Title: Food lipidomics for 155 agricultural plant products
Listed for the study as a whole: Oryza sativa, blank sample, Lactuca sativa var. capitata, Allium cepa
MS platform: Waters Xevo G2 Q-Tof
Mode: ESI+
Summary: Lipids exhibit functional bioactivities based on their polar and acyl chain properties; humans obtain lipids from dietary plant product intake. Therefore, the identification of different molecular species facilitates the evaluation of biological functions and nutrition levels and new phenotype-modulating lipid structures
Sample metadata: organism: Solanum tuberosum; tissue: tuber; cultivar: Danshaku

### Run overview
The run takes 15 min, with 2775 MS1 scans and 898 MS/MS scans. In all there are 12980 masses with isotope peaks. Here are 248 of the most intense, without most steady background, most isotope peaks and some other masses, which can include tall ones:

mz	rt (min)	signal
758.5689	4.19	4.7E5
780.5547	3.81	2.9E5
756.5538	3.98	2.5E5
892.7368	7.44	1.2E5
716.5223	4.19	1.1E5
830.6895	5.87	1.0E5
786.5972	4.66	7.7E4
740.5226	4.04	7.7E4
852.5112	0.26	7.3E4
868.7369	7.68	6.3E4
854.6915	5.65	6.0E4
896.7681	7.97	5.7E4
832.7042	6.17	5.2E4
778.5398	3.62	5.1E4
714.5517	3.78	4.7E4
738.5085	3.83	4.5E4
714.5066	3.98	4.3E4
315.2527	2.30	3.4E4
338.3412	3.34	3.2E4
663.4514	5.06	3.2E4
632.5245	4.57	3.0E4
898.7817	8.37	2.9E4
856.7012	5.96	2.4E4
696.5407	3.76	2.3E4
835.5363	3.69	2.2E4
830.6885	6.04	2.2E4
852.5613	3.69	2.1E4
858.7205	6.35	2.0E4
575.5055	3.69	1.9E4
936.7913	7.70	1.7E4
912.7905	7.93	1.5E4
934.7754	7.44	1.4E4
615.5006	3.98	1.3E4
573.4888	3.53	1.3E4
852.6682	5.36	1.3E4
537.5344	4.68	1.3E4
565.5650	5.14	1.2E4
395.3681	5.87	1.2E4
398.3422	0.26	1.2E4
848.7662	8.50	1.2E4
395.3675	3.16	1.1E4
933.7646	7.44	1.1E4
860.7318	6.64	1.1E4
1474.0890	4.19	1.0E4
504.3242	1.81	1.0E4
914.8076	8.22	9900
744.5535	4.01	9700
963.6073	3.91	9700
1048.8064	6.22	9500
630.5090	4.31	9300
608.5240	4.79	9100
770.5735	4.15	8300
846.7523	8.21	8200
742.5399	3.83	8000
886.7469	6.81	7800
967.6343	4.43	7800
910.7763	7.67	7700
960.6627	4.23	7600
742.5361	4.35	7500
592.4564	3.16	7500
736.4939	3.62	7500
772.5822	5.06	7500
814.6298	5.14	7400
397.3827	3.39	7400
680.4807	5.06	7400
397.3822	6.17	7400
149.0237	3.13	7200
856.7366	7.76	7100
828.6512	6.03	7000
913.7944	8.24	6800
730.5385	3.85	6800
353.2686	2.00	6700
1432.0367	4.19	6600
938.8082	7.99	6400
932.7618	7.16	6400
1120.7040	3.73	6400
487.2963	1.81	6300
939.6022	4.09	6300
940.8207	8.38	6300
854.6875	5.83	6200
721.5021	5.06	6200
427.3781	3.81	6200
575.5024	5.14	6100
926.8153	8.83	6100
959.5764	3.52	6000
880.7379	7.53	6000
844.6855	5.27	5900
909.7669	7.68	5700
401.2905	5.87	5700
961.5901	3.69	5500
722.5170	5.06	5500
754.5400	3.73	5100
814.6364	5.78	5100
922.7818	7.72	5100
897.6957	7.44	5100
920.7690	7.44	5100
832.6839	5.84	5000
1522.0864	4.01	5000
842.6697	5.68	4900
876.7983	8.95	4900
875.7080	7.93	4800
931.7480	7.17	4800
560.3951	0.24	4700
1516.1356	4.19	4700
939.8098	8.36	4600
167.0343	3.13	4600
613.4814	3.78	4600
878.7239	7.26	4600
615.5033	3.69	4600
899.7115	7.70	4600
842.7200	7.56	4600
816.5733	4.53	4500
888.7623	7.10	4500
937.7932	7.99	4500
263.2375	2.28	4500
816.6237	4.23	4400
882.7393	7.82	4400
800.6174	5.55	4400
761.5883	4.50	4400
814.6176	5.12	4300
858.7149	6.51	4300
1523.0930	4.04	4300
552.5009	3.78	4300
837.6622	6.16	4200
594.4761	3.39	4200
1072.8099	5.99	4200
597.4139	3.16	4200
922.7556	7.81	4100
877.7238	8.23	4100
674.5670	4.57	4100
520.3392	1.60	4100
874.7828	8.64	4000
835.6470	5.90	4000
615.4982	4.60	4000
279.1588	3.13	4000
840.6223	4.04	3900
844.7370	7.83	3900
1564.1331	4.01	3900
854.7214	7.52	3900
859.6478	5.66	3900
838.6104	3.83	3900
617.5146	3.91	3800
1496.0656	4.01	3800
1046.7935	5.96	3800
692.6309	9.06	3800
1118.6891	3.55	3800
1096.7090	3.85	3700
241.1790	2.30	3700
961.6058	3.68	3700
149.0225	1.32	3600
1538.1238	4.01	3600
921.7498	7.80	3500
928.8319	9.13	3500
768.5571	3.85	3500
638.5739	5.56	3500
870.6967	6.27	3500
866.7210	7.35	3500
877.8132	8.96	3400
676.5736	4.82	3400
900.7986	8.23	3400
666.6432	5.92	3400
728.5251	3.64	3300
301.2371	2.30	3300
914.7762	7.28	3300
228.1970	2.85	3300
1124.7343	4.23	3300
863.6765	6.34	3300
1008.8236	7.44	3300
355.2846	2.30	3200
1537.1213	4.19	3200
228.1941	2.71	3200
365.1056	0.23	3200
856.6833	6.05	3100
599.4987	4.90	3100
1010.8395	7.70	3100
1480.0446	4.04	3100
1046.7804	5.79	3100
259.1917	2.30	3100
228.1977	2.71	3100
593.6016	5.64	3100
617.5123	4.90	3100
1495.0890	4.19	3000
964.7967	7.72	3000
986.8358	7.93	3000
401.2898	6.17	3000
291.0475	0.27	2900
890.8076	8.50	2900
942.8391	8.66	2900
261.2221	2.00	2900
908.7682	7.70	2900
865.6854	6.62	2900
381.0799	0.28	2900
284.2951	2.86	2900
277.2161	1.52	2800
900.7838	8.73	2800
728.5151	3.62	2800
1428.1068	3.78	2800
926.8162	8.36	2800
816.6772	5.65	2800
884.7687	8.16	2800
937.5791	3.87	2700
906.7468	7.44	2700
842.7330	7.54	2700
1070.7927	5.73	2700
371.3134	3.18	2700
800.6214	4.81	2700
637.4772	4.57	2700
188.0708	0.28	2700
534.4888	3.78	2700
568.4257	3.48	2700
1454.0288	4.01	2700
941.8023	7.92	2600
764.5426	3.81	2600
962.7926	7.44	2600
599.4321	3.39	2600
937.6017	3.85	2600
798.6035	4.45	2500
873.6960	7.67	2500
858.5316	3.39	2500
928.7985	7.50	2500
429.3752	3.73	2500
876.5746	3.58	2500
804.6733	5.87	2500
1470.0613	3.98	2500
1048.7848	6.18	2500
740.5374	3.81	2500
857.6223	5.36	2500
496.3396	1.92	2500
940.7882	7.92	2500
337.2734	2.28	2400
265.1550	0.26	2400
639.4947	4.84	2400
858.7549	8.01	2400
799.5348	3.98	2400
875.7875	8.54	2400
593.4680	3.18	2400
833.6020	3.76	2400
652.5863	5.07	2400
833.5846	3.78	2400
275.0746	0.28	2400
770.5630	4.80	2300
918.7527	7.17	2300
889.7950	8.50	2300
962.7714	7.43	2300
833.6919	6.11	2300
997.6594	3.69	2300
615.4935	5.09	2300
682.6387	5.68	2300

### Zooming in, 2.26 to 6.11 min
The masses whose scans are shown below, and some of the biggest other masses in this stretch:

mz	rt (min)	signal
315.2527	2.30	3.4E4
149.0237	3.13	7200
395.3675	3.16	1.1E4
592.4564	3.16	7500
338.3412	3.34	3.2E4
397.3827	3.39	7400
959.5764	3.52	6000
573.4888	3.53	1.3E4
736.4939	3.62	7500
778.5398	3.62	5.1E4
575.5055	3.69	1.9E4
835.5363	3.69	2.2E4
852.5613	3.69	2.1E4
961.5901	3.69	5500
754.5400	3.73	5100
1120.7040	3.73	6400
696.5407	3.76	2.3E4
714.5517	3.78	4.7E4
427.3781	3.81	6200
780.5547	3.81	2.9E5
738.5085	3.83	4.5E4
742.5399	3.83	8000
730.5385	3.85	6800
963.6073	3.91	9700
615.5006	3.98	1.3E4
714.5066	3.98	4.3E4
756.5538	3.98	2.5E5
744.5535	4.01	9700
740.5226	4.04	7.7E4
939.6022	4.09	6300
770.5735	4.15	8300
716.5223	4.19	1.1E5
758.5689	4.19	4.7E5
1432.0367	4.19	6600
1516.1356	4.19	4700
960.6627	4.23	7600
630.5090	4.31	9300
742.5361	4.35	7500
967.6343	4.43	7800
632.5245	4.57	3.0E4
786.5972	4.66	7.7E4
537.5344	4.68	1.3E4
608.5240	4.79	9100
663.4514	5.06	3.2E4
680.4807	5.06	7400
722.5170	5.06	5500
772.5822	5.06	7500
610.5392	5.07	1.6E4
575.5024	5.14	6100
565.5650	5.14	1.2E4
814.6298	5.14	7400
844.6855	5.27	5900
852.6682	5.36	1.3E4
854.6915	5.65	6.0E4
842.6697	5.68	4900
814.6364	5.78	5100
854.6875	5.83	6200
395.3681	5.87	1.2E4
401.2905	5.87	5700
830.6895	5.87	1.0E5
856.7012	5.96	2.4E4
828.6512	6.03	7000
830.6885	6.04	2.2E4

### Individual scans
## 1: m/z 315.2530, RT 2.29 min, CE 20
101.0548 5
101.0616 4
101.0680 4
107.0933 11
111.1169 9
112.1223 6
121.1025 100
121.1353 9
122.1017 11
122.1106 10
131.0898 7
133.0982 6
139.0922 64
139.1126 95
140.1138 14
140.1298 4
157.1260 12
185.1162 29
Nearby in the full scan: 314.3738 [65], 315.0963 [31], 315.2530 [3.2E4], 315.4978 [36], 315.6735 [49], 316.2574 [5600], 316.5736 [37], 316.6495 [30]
C18H35O4+; most likely C18H34O4 as [M+H]+. No structure assigned. Estimated probability 0.93.
Chance of each structure for C18H34O4 [M+H]+: Dibutyl sebacate, CCCCOC(=O)CCCCCCCCC(=O)OCCCC: 38% | 10-octoxy-10-oxodecanoic acid, CCCCCCCCOC(=O)CCCCCCCCC(=O)O: 3% | not listed: 59%
Peaks: 111.1169 C8H15+ | 121.1025 C9H13+ | 139.1126 C9H15O+ | 185.1162 C10H17O3+

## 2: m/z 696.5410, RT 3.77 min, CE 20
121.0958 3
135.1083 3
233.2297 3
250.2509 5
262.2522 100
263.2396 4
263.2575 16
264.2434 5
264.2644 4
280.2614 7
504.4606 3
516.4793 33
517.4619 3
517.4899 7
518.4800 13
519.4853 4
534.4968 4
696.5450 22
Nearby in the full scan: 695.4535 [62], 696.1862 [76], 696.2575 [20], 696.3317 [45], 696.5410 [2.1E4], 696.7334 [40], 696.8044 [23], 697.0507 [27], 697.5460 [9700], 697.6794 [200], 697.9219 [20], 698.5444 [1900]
Composition C40H74NO8+; not identified further. Estimated probability 0.99.
Peaks: 250.2509 C17H32N+ | 262.2522 C18H32N+ | 263.2396 C18H31O+ | 280.2614 C18H34NO+ | 516.4793 C34H62NO2+ | 518.4800 C30H64NO5+ | 696.5450 precursor

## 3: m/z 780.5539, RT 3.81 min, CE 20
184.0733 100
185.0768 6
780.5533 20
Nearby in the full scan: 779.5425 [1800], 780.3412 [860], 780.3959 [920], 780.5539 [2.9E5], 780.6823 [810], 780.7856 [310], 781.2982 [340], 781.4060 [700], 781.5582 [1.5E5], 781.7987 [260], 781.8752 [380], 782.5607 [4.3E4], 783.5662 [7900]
C44H79NO8P+; most likely C44H78NO8P as [M+H]+. No structure assigned. Estimated probability 0.96.
Peaks: 184.0733 C5H15NO4P+ | 780.5533 precursor

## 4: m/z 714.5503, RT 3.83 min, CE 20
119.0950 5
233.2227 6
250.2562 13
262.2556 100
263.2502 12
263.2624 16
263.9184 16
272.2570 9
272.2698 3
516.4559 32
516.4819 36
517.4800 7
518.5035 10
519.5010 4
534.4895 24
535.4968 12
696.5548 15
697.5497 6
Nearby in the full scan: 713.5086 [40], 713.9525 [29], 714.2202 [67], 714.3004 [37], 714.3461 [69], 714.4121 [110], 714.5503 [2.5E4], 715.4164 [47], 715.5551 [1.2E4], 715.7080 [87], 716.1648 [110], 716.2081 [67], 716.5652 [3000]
A weak lead: HexCer 34:2;O3, C40H75NO9, [M+H]+. Estimated probability 0.89.
Peaks: 262.2556 C18H32N+ | 272.2570 C16H34NO2+ | 516.4819 C34H62NO2+ | 534.4895 C34H64NO3+

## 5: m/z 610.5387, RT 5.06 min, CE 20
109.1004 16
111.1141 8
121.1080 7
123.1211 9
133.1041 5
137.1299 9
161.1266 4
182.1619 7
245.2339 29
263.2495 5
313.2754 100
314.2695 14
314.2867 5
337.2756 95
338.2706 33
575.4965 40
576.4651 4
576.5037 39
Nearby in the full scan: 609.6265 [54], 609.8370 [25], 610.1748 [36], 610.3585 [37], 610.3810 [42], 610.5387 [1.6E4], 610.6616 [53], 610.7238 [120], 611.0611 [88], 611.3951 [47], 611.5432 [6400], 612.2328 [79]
Composition C37H72NO5+; not identified further. Estimated probability 1.00. Likely class: Glycerolipids.
Peaks: 109.1004 C8H13+ | 313.2754 C19H37O3+ | 314.2695 C18H36NO3+ | 314.2867 C22H36N+ | 337.2756 C21H37O3+ | 338.2706 C20H36NO3+ | 576.5037 C36H66NO4+

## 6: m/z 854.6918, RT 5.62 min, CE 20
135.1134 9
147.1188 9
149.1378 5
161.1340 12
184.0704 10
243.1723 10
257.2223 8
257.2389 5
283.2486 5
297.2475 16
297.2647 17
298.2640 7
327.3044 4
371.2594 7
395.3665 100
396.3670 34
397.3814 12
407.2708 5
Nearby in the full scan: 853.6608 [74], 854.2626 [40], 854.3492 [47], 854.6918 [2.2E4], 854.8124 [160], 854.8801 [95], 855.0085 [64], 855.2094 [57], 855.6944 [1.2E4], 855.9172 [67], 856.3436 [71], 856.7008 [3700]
Composition C53H92NO7+; not identified further. Estimated probability 0.99.
Peaks: 161.1340 C12H17+ | 243.1723 C17H23O+ | 327.3044 C24H39+ | 371.2594 C24H35O3+ | 395.3665 C29H47+ | 397.3814 C29H49+ | 407.2708 C31H35+

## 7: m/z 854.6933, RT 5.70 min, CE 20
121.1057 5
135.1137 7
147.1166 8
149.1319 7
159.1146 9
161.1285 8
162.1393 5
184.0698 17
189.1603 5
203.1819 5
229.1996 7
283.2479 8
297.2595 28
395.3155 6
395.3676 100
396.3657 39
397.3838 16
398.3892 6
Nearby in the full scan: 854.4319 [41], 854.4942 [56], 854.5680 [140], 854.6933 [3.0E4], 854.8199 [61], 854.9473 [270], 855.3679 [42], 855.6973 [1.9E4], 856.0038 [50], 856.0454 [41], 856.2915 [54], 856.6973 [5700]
Composition C53H92NO7+; not identified further. Estimated probability 0.99. Likely class: Steroids and steroid derivatives.
Peaks: 147.1166 C11H15+ | 149.1319 C11H17+ | 297.2595 C22H33+ | 395.3155 C24H43O4+ | 395.3676 C29H47+ | 396.3657 C28H46N+ | 397.3838 C29H49+

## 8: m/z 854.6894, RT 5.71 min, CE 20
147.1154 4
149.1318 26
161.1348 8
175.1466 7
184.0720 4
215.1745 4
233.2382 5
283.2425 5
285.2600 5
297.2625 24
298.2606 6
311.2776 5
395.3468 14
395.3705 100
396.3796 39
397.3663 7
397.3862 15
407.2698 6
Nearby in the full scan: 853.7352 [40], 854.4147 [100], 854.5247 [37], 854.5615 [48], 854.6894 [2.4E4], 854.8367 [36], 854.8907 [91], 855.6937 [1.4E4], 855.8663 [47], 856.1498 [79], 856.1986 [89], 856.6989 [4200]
Composition C53H92NO7+; not identified further. Estimated probability 0.98.
Peaks: 147.1154 C11H15+ | 149.1318 C11H17+ | 175.1466 C13H19+ | 283.2425 C21H31+ | 285.2600 C21H33+ | 395.3705 C29H47+ | 396.3796 C25H50NO2+ | 397.3663 C25H49O3+ | 397.3862 C29H49+ | 407.2698 C31H35+

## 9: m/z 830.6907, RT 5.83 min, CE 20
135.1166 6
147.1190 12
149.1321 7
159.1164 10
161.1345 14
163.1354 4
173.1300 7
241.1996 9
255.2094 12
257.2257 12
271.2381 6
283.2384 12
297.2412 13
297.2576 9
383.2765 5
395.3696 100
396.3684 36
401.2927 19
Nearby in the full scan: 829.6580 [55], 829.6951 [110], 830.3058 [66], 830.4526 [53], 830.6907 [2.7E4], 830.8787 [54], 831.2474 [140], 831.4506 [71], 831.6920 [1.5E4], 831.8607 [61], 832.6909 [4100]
16:0-Glc-Stigmasterol, CCCCCCCCCCCCCCCC(=O)OCC1OC(OC2CCC3(C)C(=CCC4C3CCC3(C)C(C(C)C=CC(CC)C(C)C)CCC43)C2)C(O)C(O)C1O or a close isomer (C51H88O7, [M+NH4]+). Estimated probability 0.95. Likely class: Steroids and steroid derivatives.
Chance of each structure for C51H88O7 [M+NH4]+: 16:0-Glc-Stigmasterol, CCCCCCCCCCCCCCCC(=O)OCC1OC(OC2CCC3(C)C(=CCC4C3CCC3(C)C(C(C)C=CC(CC)C(C)C)CCC43)C2)C(O)C(O)C1O: 43% | Isofucosterol 3-O-[6-O-Hexadecanoyl-b-glucopyranoside], CC=C(CCC(C)C1CCC2C3CC=C4CC(OC5OC(COC(=O)CCCCCCCCCCCCCCC)C(O)C(O)C5O)CCC4(C)C3CCC12C)C(C)C: 9% | cholesteryl 6-O-oleoyl-glucoside, CCCCCCCCC=CCCCCCCCC(=O)OCC1OC(OC2CCC3(C)C(=CCC4C3CCC3(C)C(C(C)CCCC(C)C)CCC43)C2)C(O)C(O)C1O: 8% | CCCCCCCCCCCCCCCCC(=O)OCC1OC(OC2CCC3(C)C(=CCC4C3CCC3(C)C(C(C)C=CC(C)C(C)C)CCC43)C2)C(O)C(O)C1O: 5% | C=C(C)C(CC)CCC(C)C1CCC2C3CC=C4CC(OC5OC(COC(=O)CCCCCCCCCCCCCCC)C(O)C(O)C5O)CCC4(C)C3CCC12C: 3% | not listed: 32%
Peaks: 135.1166 C10H15+ | 149.1321 C11H17+ | 159.1164 C12H15+ | 255.2094 C19H27+ | 257.2257 C19H29+ | 297.2412 C18H33O3+ | 297.2576 C22H33+ | 395.3696 C29H47+

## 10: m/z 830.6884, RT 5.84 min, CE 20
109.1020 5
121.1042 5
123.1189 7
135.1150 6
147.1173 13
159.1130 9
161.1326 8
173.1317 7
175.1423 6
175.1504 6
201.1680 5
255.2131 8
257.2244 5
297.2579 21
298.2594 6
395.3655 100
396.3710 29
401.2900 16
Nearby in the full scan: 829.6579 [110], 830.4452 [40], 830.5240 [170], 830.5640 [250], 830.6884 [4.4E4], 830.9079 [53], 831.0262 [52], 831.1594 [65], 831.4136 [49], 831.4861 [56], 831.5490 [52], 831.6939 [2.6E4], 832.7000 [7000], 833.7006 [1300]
C51H88O7, [M+NH4]+: C(CCCCCCCC)CCCCCCC(=O)OCC1OC(OC2CCC3(C)C(=CCC4C3CCC3(C)C(C(C)C=CC(CC)C(C)C)CCC43)C2)C(O)C(O)C1O or an isomer (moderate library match). Branching and double-bond position are not determined by this spectrum.
Peaks: 109.1020 C8H13+ | 147.1173 C11H15+ | 161.1326 C12H17+ | 173.1317 C13H17+ | 255.2131 C19H27+ | 257.2244 C19H29+ | 297.2579 C22H33+ | 395.3655 C29H47+ | 401.2900 C22H41O6+

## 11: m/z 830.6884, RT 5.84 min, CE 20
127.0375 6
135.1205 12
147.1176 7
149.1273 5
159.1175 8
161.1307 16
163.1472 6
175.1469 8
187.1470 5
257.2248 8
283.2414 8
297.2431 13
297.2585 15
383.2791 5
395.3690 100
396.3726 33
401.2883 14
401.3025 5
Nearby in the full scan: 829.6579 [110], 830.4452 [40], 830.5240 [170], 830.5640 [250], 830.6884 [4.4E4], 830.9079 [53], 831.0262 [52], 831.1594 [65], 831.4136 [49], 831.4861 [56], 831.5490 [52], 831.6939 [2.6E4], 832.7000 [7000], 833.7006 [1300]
[M+NH4]+ of C51H88O7; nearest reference O=C(CCCCCCCCCCCCCCC)OCC1OC(OC2CCC3(C)C(=CCC4C3CCC3(C)C(C(C)C=CC(CC)C(C)C)CCC43)C2)C(O)C(O)C1O, or a close isomer. The spectrum does not place double bonds or branches.
Peaks: 127.0375 C6H7O3+ | 147.1176 C11H15+ | 159.1175 C12H15+ | 175.1469 C13H19+ | 187.1470 C14H19+ | 257.2248 C19H29+ | 283.2414 C21H31+ | 297.2585 C22H33+ | 383.2791 C22H39O5+ | 395.3690 C29H47+

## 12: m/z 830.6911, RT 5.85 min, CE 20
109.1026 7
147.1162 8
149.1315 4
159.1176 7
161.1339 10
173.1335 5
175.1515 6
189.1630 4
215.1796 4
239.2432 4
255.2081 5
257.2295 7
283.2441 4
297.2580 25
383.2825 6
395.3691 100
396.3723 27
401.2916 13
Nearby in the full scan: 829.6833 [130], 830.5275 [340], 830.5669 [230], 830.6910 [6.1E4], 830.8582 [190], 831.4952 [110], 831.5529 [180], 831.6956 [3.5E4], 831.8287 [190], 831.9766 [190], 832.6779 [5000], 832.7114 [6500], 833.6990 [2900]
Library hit: CCCCCCCCCCCCCCCC(=O)OCC1OC(OC2CCC3(C)C(=CCC4C3CCC3(C)C(C(C)C=CC(CC)C(C)C)CCC43)C2)C(O)C(O)C1O; C51H88O7; [M+NH4]+. Chain, branch and double-bond positions are not determined.
Peaks: 109.1026 C8H13+ | 147.1162 C11H15+ | 149.1315 C11H17+ | 159.1176 C12H15+ | 161.1339 C12H17+ | 173.1335 C13H17+ | 189.1630 C14H21+ | 215.1796 C16H23+ | 255.2081 C19H27+ | 283.2441 C21H31+ | 297.2580 C22H33+ | 395.3691 C29H47+ | 401.2916 C22H41O6+

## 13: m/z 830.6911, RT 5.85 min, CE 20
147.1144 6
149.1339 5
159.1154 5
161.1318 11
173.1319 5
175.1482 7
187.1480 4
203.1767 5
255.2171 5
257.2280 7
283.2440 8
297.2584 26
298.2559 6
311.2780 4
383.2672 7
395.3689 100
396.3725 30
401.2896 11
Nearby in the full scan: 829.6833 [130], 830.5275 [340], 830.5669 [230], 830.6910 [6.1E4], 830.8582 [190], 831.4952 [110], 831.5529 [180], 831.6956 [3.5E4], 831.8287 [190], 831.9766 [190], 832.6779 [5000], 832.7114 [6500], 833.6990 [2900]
C51H88O7, [M+NH4]+: CCCCCCCCCCCCCCCC(=O)OCC1OC(OC2CCC3(C)C(=CCC4C3CCC3(C)C(C(C)C=CC(CC)C(C)C)CCC43)C2)C(O)C(O)C1O or an isomer (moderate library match). Branching and double-bond position are not determined by this spectrum.
Peaks: 149.1339 C11H17+ | 159.1154 C12H15+ | 161.1318 C12H17+ | 173.1319 C13H17+ | 175.1482 C13H19+ | 187.1480 C14H19+ | 257.2280 C19H29+ | 283.2440 C21H31+ | 297.2584 C22H33+ | 298.2559 C21H32N+ | 395.3689 C29H47+ | 401.2896 C22H41O6+

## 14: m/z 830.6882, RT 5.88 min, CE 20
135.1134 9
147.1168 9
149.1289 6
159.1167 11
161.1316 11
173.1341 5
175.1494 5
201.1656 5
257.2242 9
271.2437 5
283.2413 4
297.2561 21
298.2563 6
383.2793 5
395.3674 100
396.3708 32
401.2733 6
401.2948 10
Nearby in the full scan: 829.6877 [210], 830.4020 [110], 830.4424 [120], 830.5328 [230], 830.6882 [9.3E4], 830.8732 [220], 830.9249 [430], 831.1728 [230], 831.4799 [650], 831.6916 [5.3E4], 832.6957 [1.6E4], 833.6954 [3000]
[M+NH4]+ of C51H88O7; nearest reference CCCCCCCCCCCCCCCC(=O)OCC1OC(OC2CCC3(C)C(=CCC4C3CCC3(C)C(C(C)C=CC(CC)C(C)C)CCC43)C2)C(O)C(O)C1O, or a close isomer. Chain isomers are possible.
Peaks: 147.1168 C11H15+ | 159.1167 C12H15+ | 161.1316 C12H17+ | 173.1341 C13H17+ | 175.1494 C13H19+ | 201.1656 C15H21+ | 257.2242 C19H29+ | 271.2437 C20H31+ | 283.2413 C21H31+ | 297.2561 C22H33+ | 298.2563 C21H32N+ | 383.2793 C22H39O5+ | 395.3674 C29H47+

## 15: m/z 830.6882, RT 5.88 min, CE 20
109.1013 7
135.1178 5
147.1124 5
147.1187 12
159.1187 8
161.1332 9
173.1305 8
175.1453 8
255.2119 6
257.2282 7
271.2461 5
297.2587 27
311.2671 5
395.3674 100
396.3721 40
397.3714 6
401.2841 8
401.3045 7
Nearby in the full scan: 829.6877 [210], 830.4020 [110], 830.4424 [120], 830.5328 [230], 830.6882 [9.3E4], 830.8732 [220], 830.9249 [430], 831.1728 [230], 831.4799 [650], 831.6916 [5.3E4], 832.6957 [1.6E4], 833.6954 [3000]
[M+NH4]+ of C51H88O7; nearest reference CCCCCCCCCCCCCCCC(=O)OCC1OC(OC2CCC3(C)C(=CCC4C3CCC3(C)C(C(C)C=CC(CC)C(C)C)CCC43)C2)C(O)C(O)C1O, or a close isomer. Branching and double-bond position are not determined by this spectrum.
Peaks: 109.1013 C8H13+ | 135.1178 C10H15+ | 147.1187 C11H15+ | 161.1332 C12H17+ | 173.1305 C13H17+ | 255.2119 C19H27+ | 257.2282 C19H29+ | 297.2587 C22H33+ | 395.3674 C29H47+

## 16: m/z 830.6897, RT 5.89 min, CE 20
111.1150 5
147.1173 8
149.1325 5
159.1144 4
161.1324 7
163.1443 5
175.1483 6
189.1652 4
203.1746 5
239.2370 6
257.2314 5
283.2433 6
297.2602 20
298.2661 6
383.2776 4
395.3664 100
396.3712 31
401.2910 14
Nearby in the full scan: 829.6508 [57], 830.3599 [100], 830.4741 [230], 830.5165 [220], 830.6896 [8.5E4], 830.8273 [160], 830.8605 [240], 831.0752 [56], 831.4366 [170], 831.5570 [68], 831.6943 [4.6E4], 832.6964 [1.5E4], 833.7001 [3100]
C51H88O7, [M+NH4]+: C1CC2C(CC=C3CC(OC4OC(COC(=O)CCCCCCCCCCCCCCC)C(O)C(O)C4O)CCC32C)C2CCC(C(C)C=CC(CC)C(C)C)C12C or an isomer (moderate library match). Chain, branch and double-bond positions are not determined.
Peaks: 147.1173 C11H15+ | 149.1325 C11H17+ | 161.1324 C12H17+ | 175.1483 C13H19+ | 189.1652 C14H21+ | 239.2370 C16H31O+ | 283.2433 C21H31+ | 297.2602 C22H33+ | 395.3664 C29H47+ | 401.2910 C22H41O6+

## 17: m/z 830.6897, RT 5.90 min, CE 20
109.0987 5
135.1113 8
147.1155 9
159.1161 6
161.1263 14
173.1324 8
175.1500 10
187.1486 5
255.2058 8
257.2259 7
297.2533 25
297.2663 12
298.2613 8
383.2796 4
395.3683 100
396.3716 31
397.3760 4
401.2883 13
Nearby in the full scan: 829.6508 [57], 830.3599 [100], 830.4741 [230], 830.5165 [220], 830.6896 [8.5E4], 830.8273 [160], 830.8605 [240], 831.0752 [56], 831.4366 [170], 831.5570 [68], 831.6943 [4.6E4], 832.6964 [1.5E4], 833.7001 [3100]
Level 3: C51H88O7 | [M+NH4]+ | CCCCCCCCCCCCCCCC(=O)OCC1OC(OC2CCC3(C)C(=CCC4C3CCC3(C)C(C(C)C=CC(CC)C(C)C)CCC43)C2)C(O)C(O)C1O or isomer Chain, branch and double-bond positions are not determined.
Peaks: 147.1155 C11H15+ | 159.1161 C12H15+ | 173.1324 C13H17+ | 175.1500 C13H19+ | 187.1486 C14H19+ | 257.2259 C19H29+ | 383.2796 C22H39O5+ | 395.3683 C29H47+

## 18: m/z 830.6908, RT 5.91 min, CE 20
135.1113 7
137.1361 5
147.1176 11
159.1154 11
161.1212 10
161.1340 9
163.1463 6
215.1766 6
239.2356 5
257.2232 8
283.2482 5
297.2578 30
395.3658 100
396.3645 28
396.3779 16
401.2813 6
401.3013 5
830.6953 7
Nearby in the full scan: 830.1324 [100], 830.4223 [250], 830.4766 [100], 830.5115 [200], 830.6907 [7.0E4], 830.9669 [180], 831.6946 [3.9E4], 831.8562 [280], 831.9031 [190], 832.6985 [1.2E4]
Composition C51H92NO7+; not identified further. Estimated probability 1.00.
Peaks: 147.1176 C11H15+ | 159.1154 C12H15+ | 161.1340 C12H17+ | 163.1463 C12H19+ | 239.2356 C16H31O+ | 297.2578 C22H33+ | 395.3658 C29H47+ | 396.3645 C28H46N+ | 401.2813 C29H37O+ | 401.3013 C26H41O3+ | 830.6953 precursor

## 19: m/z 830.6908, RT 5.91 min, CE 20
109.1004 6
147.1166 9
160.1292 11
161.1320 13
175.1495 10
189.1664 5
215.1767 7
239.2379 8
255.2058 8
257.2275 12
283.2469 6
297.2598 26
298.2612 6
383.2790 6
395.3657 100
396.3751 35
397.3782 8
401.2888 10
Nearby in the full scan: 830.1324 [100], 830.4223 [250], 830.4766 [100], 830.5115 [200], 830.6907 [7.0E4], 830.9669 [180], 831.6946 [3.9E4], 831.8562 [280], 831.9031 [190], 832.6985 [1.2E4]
[M+NH4]+ of C51H88O7; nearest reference CCCCCCCCCCCCCCCC(=O)OCC1OC(OC2CCC3(C)C(=CCC4C3CCC3(C)C(C(C)C=CC(CC)C(C)C)CCC43)C2)C(O)C(O)C1O, or a close isomer. Branching and double-bond position are not determined by this spectrum.
Peaks: 109.1004 C8H13+ | 147.1166 C11H15+ | 161.1320 C12H17+ | 175.1495 C13H19+ | 239.2379 C16H31O+ | 257.2275 C19H29+ | 297.2598 C22H33+ | 383.2790 C22H39O5+ | 395.3657 C29H47+ | 401.2888 C22H41O6+

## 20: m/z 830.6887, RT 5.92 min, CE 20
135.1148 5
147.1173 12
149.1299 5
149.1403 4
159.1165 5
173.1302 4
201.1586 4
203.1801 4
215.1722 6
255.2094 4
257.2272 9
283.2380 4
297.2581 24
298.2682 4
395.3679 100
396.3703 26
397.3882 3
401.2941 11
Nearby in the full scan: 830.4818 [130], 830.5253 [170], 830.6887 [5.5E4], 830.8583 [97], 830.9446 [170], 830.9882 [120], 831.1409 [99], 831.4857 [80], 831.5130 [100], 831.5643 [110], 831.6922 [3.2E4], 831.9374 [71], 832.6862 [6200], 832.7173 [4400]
[M+NH4]+ of C51H88O7; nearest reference CCCCCCCCCCCCCCCC(=O)OCC1OC(OC2CCC3(C)C(=CCC4C3CCC3(C)C(C(C)C=CC(CC)C(C)C)CCC43)C2)C(O)C(O)C1O, or a close isomer. Chain, branch and double-bond positions are not determined.
Peaks: 147.1173 C11H15+ | 159.1165 C12H15+ | 203.1801 C15H23+ | 255.2094 C19H27+ | 257.2272 C19H29+ | 297.2581 C22H33+ | 395.3679 C29H47+

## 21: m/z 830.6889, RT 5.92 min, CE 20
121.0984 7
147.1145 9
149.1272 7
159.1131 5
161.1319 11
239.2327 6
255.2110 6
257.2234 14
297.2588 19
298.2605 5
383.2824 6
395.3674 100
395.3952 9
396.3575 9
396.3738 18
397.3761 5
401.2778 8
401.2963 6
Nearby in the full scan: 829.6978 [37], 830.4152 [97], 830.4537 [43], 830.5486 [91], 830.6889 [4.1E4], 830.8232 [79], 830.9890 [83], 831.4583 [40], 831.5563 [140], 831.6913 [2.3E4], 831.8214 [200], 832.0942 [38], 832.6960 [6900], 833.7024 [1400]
[M+NH4]+ of C51H88O7; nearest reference C1CC2(C)C(C(C)C=CC(CC)C(C)C)CCC2C2CC=C3CC(OC4OC(COC(=O)CCCCCCCCCCCCCCC)C(O)C(O)C4O)CCC3(C)C12, or a close isomer. Chain isomers are possible.
Peaks: 161.1319 C12H17+ | 255.2110 C19H27+ | 297.2588 C22H33+ | 395.3674 C29H47+

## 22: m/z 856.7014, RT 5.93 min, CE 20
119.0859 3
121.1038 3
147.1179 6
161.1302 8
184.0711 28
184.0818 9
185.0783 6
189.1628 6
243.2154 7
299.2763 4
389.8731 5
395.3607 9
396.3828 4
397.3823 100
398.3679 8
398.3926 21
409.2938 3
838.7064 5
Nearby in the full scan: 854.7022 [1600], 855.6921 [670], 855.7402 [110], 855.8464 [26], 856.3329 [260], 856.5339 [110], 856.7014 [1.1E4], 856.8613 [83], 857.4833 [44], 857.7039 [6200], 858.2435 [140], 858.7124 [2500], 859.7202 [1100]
[M+NH4]+ of C53H90O7. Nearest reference: *OCC1OC(OC2CCC3(C)C(=CCC4C3CCC3(C)C(C(C)CCC(CC)C(C)C)CCC43)C2)C(O)C(O)C1O with * = one 18:2 acyl chain; the fit is partial.
Peaks: 119.0859 C9H11+ | 147.1179 C11H15+ | 189.1628 C14H21+ | 397.3823 C29H49+

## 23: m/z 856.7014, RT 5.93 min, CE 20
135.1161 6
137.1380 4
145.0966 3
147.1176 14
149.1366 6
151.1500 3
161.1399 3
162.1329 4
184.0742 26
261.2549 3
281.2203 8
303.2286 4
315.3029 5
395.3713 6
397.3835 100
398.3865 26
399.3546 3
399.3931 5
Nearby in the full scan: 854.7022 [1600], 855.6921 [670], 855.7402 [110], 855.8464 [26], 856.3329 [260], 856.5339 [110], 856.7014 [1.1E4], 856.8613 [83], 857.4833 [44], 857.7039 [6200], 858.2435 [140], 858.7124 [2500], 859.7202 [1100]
Composition C53H94NO7+; not identified further. Estimated probability 0.99.
Peaks: 135.1161 C10H15+ | 147.1176 C11H15+ | 303.2286 C20H31O2+ | 315.3029 C23H39+ | 395.3713 C29H47+ | 397.3835 C29H49+

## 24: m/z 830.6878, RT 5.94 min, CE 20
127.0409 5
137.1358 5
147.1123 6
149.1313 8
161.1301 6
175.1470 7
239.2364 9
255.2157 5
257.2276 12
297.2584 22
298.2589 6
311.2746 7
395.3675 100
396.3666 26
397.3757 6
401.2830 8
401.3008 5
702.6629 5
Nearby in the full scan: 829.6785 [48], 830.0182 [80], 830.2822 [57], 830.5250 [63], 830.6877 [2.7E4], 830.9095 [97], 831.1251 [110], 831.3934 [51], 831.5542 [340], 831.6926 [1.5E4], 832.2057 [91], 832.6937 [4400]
Composition C51H92NO7+; not identified further. Estimated probability 0.99.
Peaks: 149.1313 C11H17+ | 175.1470 C13H19+ | 239.2364 C16H31O+ | 257.2276 C19H29+ | 297.2584 C22H33+ | 311.2746 C23H35+ | 395.3675 C29H47+ | 396.3666 C28H46N+ | 401.2830 C29H37O+ | 401.3008 C26H41O3+

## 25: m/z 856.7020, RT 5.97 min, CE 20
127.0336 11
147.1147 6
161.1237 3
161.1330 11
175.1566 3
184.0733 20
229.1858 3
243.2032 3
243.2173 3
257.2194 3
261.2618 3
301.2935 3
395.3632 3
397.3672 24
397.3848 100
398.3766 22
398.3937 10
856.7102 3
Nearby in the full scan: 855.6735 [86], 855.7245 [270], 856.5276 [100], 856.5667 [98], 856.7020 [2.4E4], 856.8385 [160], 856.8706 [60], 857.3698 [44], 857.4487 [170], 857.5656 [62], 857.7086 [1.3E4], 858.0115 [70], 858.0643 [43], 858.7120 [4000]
Composition C53H94NO7+; not identified further. Estimated probability 0.95.
Peaks: 161.1330 C12H17+ | 397.3672 C25H49O3+ | 397.3848 C29H49+ | 398.3766 C28H48N+ | 856.7102 precursor

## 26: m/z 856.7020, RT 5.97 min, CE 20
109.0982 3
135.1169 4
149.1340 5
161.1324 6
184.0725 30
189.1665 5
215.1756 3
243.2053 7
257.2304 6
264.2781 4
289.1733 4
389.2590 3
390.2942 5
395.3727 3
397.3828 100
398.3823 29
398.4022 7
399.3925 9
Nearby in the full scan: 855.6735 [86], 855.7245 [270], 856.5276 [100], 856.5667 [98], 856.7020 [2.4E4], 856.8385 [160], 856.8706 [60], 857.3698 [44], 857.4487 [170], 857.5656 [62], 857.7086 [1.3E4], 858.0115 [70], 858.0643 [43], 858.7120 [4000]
Composition C53H94NO7+; not identified further. Estimated probability 0.97.
Peaks: 149.1340 C11H17+ | 161.1324 C12H17+ | 397.3828 C29H49+ | 398.3823 C28H48N+ | 398.4022 C25H52NO2+

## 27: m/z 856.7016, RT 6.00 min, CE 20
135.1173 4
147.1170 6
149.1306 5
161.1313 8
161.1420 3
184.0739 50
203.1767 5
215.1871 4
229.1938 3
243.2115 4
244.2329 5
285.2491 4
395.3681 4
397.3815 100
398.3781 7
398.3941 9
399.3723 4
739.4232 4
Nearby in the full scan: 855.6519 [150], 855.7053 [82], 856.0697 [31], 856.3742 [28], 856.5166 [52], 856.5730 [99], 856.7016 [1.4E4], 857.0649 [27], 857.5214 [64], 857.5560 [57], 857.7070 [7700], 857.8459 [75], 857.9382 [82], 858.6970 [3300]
Formula only (level 4): ion C53H94NO7+; adduct uncertain.
Peaks: 135.1173 C10H15+ | 147.1170 C11H15+ | 161.1313 C12H17+ | 243.2115 C18H27+ | 397.3815 C29H49+ | 398.3781 C28H48N+

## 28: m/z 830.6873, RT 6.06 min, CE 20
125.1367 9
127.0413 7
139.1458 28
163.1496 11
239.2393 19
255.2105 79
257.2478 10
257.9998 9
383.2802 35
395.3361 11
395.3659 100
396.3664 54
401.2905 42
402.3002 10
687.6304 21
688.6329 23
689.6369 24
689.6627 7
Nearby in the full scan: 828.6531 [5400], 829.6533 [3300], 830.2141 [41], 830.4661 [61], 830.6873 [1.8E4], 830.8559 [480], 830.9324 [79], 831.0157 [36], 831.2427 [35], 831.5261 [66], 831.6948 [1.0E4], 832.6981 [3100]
Composition C51H92NO7+; not identified further. Estimated probability 0.98.
Peaks: 163.1496 C12H19+ | 239.2393 C16H31O+ | 255.2105 C19H27+ | 257.2478 C16H33O2+ | 383.2802 C22H39O5+ | 395.3659 C29H47+ | 396.3664 C28H46N+ | 401.2905 C22H41O6+ | 402.3002 C25H40NO3+ | 687.6304 C45H83O4+ | 688.6329 C48H82NO+ | 689.6627 C49H85O+

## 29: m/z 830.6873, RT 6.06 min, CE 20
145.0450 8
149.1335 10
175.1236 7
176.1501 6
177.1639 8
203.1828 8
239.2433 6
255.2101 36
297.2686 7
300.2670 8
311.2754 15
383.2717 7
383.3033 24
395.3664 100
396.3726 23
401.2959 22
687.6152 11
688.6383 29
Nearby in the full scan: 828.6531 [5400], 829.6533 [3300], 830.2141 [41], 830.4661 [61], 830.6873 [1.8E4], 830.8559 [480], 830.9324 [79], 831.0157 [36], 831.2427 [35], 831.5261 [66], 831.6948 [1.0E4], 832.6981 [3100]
Composition C51H92NO7+; not identified further. Estimated probability 0.96.
Peaks: 149.1335 C11H17+ | 177.1639 C13H21+ | 255.2101 C19H27+ | 300.2670 C21H34N+ | 311.2754 C23H35+ | 383.2717 C29H35+ | 395.3664 C29H47+

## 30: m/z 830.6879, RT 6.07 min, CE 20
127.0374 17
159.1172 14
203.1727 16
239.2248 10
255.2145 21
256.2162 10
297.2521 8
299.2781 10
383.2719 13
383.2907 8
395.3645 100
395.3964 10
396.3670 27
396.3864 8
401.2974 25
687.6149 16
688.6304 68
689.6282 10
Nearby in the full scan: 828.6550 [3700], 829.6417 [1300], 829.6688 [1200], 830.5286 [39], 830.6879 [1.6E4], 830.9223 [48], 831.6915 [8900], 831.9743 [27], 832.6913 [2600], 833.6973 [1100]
Composition C51H92NO7+; not identified further. Estimated probability 0.90.
Peaks: 127.0374 C6H7O3+ | 159.1172 C12H15+ | 383.2719 C29H35+ | 383.2907 C26H39O2+ | 395.3645 C29H47+ | 396.3864 C25H50NO2+ | 688.6304 C44H82NO4+

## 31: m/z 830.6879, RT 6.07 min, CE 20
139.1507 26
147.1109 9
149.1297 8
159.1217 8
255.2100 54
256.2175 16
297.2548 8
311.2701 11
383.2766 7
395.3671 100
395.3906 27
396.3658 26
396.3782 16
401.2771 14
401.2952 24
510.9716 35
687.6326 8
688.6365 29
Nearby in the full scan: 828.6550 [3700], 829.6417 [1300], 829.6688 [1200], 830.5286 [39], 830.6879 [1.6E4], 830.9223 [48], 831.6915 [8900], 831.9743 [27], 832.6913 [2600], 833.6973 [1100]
Composition C51H92NO7+; not identified further. Estimated probability 0.99.
Peaks: 255.2100 C19H27+ | 297.2548 C22H33+ | 311.2701 C23H35+ | 395.3671 C29H47+ | 395.3906 C26H51O2+ | 396.3658 C28H46N+ | 687.6326 C45H83O4+ | 688.6365 C48H82NO+

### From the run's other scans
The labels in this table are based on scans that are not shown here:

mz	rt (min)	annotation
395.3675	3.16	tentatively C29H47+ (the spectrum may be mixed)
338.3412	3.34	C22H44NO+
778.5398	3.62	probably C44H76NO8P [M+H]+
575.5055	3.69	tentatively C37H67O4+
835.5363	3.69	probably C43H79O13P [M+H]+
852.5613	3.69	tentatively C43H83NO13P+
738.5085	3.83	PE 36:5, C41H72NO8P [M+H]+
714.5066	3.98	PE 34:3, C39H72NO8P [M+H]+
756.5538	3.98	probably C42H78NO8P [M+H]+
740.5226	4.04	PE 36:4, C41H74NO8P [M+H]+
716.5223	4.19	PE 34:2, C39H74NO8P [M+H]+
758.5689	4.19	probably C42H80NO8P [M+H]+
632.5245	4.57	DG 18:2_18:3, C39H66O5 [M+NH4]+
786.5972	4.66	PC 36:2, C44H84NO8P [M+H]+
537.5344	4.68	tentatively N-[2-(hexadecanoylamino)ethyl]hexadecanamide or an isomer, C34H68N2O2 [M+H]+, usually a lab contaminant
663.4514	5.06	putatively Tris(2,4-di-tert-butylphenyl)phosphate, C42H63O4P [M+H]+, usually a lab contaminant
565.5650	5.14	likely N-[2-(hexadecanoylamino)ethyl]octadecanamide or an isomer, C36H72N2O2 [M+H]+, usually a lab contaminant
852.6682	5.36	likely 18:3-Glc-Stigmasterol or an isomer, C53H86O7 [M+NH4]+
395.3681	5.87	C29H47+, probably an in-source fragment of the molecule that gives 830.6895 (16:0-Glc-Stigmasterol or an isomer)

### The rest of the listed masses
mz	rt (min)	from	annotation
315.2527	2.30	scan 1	probably C18H34O4 [M+H]+
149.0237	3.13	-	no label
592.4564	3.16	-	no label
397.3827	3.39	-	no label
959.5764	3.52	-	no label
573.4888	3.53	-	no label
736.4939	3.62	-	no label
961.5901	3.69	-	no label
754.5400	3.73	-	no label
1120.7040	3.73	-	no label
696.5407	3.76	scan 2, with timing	probably [M+H-H2O]+ of the molecule that gives 714.5517 (tentatively HexCer 34:2;O3)
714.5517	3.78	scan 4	tentatively HexCer 34:2;O3, C40H75NO9 [M+H]+
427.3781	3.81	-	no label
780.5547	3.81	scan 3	probably C44H78NO8P [M+H]+
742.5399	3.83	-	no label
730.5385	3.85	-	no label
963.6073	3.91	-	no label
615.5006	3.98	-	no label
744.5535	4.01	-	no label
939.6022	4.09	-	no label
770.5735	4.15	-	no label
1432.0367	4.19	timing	probably [2M+H]+ of the molecule that gives 716.5223 (PE 34:2)
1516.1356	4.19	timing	probably [2M+H]+ of the molecule that gives 758.5689 (C42H80NO8P)
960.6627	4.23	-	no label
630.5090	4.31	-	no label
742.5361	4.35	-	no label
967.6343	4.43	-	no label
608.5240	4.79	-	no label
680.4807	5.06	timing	probably [M+NH4]+ of the molecule that gives 663.4514 (putatively Tris(2,4-di-tert-butylphenyl)phosphate), usually a lab contaminant
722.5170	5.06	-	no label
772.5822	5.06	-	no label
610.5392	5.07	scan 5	C37H72NO5+
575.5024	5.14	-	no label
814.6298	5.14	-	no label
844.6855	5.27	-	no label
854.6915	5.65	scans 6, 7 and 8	C53H92NO7+
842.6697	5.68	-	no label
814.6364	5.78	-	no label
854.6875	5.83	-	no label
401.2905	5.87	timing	probably an in-source fragment of the molecule that gives 830.6895 (16:0-Glc-Stigmasterol or an isomer)
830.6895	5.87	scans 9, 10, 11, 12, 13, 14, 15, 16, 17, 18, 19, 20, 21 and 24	16:0-Glc-Stigmasterol or an isomer, C51H88O7 [M+NH4]+
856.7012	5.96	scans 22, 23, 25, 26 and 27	probably C53H90O7 [M+NH4]+
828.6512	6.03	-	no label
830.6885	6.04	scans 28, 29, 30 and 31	C51H92NO7+

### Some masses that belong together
- At 3.78 min, 2 masses probably come from one molecule, tentatively HexCer 34:2;O3 (C40H75NO9): 714.5517 [M+H]+ and 696.5407 [M+H-H2O]+.
- At 4.19 min, 2 masses probably come from one molecule, PE 34:2 (C39H74NO8P): 716.5223 [M+H]+ and 1432.0367 [2M+H]+.
- At 4.19 min, 2 masses probably come from one molecule, C42H80NO8P: 758.5689 [M+H]+ and 1516.1356 [2M+H]+.
- At 5.06 min, 2 masses probably come from one molecule, putatively Tris(2,4-di-tert-butylphenyl)phosphate (C42H63O4P), usually a lab contaminant: 663.4514 [M+H]+ and 680.4807 [M+NH4]+.
- At 5.87 min, 3 masses probably come from one molecule, 16:0-Glc-Stigmasterol or an isomer (C51H88O7): 830.6895 [M+NH4]+, 395.3681 fragment and 401.2905 fragment.